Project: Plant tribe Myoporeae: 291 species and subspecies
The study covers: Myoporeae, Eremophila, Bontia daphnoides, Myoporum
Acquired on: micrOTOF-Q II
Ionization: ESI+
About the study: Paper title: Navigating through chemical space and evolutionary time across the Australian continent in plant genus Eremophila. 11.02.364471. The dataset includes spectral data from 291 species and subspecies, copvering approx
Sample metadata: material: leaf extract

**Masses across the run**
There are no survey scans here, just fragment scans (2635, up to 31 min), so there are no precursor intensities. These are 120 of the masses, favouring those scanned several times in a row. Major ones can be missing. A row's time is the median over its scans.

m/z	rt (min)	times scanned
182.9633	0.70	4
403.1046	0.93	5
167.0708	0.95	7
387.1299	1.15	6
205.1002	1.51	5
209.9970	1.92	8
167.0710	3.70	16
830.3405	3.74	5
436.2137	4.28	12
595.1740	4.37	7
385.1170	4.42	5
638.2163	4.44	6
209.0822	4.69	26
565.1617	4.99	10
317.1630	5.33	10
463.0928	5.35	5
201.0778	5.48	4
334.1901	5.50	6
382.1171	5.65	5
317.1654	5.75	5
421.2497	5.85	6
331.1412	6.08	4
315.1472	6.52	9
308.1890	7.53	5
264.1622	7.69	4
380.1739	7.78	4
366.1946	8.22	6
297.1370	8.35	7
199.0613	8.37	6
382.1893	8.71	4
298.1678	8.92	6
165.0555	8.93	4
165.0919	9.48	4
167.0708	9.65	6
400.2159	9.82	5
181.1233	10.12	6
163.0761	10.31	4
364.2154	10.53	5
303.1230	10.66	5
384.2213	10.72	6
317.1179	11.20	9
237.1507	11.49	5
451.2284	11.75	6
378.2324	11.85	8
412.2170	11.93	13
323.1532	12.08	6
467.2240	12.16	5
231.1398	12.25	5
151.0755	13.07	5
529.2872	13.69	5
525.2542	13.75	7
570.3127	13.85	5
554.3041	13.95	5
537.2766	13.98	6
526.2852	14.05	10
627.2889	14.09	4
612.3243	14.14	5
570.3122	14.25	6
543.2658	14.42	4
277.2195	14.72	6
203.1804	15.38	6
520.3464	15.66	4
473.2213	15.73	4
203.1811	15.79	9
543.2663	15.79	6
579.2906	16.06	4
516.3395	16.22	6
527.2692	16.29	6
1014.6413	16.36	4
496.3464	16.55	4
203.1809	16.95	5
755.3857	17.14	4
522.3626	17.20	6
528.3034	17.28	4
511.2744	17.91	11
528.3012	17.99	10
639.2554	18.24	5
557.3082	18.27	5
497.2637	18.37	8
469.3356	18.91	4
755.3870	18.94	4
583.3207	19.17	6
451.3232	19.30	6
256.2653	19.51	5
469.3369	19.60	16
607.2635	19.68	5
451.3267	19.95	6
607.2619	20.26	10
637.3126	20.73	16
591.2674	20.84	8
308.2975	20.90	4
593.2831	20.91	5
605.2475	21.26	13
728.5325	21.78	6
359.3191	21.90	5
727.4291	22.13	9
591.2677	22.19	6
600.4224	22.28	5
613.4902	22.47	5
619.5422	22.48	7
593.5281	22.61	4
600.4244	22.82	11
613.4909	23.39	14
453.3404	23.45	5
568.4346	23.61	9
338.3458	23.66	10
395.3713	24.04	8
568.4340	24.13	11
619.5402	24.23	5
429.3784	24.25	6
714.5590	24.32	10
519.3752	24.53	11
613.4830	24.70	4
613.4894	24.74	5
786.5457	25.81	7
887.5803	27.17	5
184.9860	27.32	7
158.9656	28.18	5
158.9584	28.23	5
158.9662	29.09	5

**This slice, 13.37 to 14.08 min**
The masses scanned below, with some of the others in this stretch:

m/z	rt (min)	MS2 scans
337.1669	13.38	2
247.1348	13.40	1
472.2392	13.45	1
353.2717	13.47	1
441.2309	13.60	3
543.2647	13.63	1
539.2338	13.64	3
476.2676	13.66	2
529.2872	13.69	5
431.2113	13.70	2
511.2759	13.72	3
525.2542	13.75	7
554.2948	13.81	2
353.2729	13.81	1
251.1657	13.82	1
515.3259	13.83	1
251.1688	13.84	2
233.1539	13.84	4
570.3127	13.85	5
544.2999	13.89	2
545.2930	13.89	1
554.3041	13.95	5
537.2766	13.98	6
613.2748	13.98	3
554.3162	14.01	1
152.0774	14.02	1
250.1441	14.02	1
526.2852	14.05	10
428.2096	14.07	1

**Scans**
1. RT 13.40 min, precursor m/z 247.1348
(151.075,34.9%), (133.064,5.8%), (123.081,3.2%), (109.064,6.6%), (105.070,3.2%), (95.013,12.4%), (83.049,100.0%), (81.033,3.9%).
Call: Assigned product ions: 151.075 C9H11O2+, 95.013 C5H3O2+, 83.049 C5H7O+. Composition C15H19O3+; not identified further. Estimated probability 0.99.

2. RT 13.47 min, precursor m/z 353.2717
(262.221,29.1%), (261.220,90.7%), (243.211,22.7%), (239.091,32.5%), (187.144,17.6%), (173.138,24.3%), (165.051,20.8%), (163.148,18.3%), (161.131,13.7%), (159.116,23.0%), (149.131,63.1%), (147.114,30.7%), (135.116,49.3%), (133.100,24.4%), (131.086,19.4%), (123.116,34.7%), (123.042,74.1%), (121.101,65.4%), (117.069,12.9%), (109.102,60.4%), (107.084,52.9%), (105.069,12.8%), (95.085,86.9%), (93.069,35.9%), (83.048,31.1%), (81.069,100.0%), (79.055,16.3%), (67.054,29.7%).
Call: Fragments: 261.220 C18H29O+, 95.085 C7H11+, 81.069 C6H9+. Composition C21H37O4+; not identified further. Estimated probability 1.00.

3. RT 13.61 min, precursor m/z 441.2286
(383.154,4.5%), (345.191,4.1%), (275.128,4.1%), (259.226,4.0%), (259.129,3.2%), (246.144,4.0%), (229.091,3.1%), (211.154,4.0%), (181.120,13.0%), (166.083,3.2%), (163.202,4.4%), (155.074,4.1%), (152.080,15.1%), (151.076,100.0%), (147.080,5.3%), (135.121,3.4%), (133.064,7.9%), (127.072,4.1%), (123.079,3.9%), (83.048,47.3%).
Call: Peaks explained: 151.076 C9H11O2+, 147.080 C10H11O+, 133.064 C9H9O+. Tentatively COCC(Cc1ccc(OC)c(OC)c1)C(COC)Cc1ccc(OC)c(OC)c1 (C24H34O6, [M+Na]+). Estimated probability 0.56.
Ranked candidates for C24H34O6 [M+Na]+: COCC(Cc1ccc(OC)c(OC)c1)C(COC)Cc1ccc(OC)c(OC)c1 (0.56); something else (0.44)

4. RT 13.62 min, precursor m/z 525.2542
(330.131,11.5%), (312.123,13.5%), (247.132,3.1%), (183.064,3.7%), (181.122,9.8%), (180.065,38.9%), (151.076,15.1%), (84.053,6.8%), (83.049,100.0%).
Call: Ranked ion formulas (unconfirmed): C29H38N2O5P+, score 0.33. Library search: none.

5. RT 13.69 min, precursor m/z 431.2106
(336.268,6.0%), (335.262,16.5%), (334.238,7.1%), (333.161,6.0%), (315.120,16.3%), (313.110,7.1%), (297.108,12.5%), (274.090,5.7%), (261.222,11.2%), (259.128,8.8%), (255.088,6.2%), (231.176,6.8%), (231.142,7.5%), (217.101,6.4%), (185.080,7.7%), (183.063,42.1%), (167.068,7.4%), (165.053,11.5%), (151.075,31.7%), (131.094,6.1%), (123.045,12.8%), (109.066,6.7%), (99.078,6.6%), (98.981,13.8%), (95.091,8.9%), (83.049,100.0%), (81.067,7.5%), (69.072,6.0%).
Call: Assigned product ions: 183.063 C9H11O4+, 83.049 C5H7O+. Best ion formula, uncertain: C24H31O7+. Estimated probability 0.53.

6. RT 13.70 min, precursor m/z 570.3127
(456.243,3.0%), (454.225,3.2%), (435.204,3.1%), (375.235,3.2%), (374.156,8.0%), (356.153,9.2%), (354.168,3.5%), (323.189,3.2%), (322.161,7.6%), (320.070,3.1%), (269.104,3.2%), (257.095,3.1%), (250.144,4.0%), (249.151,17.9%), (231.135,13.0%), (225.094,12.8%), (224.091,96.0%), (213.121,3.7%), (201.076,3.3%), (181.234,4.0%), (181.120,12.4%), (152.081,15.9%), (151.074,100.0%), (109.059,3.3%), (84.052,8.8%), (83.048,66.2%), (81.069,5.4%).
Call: No formula scored well. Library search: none.

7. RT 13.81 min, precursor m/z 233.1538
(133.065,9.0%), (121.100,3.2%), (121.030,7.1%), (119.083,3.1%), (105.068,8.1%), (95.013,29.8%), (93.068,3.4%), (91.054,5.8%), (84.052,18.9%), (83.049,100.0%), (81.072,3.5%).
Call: Fragments: 133.065 C9H9O+, 105.068 C8H9+, 95.013 C5H3O2+, 91.054 C7H7+, 83.049 C5H7O+. Composition C15H21O2+; not identified further. Estimated probability 1.00.

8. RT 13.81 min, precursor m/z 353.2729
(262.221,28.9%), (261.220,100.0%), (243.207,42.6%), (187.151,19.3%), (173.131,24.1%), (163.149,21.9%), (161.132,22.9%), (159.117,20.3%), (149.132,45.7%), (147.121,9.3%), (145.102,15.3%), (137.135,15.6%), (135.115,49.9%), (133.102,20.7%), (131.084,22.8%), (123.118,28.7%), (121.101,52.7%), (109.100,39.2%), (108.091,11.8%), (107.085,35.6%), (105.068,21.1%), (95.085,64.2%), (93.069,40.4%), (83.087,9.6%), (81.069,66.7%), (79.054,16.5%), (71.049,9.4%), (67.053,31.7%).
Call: Assigned product ions: 261.220 C18H29O+, 81.069 C6H9+. Lipid MG 18:3 (C21H36O4, [M+H]+); chains and positions are not fixed. Estimated probability 0.92.

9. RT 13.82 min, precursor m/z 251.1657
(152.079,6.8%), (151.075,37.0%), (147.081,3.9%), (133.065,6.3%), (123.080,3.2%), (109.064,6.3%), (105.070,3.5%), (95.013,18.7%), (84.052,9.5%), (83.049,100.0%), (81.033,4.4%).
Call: Composition C15H23O3+; not identified further. Another ion of the same compound would help confirm this. Estimated probability 0.97.

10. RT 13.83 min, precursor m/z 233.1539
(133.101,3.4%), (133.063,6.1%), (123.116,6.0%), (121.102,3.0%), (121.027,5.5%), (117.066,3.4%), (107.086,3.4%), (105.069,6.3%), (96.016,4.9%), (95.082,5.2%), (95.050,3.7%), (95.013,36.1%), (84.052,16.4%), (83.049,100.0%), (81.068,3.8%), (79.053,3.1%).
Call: Peaks explained: 123.116 C9H15+, 121.027 C7H5O2+, 105.069 C8H9+, 95.013 C5H3O2+, 83.049 C5H7O+. Composition C15H21O2+; not identified further. Estimated probability 1.00.

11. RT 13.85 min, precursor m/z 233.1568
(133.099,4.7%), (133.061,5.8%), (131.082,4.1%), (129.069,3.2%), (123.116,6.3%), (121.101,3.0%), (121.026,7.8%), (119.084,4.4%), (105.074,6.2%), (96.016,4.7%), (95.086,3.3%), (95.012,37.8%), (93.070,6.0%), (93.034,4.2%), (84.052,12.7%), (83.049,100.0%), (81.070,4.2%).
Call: Peaks explained: 133.099 C10H13+, 123.116 C9H15+, 119.084 C9H11+, 95.012 C5H3O2+, 93.070 C7H9+, 83.049 C5H7O+. Composition C15H21O2+; not identified further. Estimated probability 1.00.

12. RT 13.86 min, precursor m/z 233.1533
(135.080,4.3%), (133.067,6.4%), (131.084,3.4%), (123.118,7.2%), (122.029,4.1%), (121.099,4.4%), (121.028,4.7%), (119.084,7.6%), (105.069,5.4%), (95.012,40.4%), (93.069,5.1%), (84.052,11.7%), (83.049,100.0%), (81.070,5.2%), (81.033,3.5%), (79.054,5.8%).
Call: Fragments: 123.118 C9H15+, 119.084 C9H11+, 105.069 C8H9+, 95.012 C5H3O2+, 83.049 C5H7O+, 79.054 C6H7+. Composition C15H21O2+; not identified further. Estimated probability 1.00.

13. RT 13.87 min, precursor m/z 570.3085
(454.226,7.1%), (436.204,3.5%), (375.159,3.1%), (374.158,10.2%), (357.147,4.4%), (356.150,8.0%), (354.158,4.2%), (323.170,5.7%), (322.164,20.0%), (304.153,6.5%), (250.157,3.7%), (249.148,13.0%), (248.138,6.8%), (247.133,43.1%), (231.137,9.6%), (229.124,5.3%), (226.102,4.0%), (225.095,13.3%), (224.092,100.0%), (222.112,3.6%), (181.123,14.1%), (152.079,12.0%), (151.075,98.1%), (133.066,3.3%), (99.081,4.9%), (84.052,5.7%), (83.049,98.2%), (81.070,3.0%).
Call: Ranked ion formulas (unconfirmed): C32H44NO8+, score 0.34. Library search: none.

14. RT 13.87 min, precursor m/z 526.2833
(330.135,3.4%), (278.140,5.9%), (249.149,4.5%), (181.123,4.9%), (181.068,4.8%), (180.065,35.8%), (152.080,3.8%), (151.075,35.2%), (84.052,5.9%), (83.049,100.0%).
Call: Ranked ion formulas (unconfirmed): C22H44N3O9S+, score 0.09. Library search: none.

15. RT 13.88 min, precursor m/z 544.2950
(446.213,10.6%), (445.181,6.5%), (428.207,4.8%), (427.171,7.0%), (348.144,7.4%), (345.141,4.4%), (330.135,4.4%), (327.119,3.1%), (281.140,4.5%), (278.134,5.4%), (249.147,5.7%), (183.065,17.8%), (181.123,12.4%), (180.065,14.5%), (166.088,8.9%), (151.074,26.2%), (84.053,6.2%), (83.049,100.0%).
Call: Ranked ion formulas (unconfirmed): C30H42NO8+, score 0.17. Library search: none.

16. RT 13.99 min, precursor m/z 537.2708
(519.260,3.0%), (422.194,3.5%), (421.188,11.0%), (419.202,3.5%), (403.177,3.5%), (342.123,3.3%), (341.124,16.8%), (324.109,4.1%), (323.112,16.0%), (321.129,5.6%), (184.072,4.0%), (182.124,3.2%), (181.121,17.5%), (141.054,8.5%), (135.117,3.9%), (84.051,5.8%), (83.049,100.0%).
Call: No formula scored well. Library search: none.

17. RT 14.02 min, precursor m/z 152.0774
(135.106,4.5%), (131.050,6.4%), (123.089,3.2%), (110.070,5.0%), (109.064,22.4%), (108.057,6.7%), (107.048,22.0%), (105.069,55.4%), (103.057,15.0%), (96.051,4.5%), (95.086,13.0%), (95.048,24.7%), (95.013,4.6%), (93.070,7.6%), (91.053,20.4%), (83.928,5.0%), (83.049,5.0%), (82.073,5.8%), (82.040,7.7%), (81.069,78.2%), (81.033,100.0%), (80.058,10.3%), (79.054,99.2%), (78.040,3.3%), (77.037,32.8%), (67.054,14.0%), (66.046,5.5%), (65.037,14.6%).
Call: No formula scored well. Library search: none.

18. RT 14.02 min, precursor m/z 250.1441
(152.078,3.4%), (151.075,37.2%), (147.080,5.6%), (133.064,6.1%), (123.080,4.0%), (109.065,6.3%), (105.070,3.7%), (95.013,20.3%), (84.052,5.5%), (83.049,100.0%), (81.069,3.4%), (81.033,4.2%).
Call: Ranked ion formulas (unconfirmed): C14H20NO3+, score 0.54. If right, neutral C14H19NO3, [M+H]+. Under C14H20NO3+: assigned ions: 151.075 C9H11O2+, 83.049 C5H7O+. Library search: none.

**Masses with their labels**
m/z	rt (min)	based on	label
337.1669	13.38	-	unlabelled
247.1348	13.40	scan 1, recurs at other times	C15H19O3+ (perhaps background, or a peak's tail)
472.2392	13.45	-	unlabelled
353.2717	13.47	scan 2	C21H37O4+
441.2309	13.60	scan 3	tentatively COCC(Cc1ccc(OC)c(OC)c1)C(COC)Cc1ccc(OC)c(OC)c1, C24H34O6 [M+Na]+
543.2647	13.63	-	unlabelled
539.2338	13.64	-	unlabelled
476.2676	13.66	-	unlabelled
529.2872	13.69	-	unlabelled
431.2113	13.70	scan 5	tentatively C24H31O7+
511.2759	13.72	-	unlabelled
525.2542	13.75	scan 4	unlabelled
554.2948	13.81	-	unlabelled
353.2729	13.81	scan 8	MG 18:3, C21H36O4 [M+H]+
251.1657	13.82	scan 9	probably C15H23O3+
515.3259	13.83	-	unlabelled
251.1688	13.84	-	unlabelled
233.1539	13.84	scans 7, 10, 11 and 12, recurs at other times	C15H21O2+ (perhaps background, or a peak's tail)
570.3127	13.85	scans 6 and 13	unlabelled
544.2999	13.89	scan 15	unlabelled
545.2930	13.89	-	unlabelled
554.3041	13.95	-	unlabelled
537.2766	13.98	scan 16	unlabelled
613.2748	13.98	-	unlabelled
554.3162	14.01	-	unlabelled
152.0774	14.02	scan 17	unlabelled
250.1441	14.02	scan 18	unlabelled
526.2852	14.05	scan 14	unlabelled
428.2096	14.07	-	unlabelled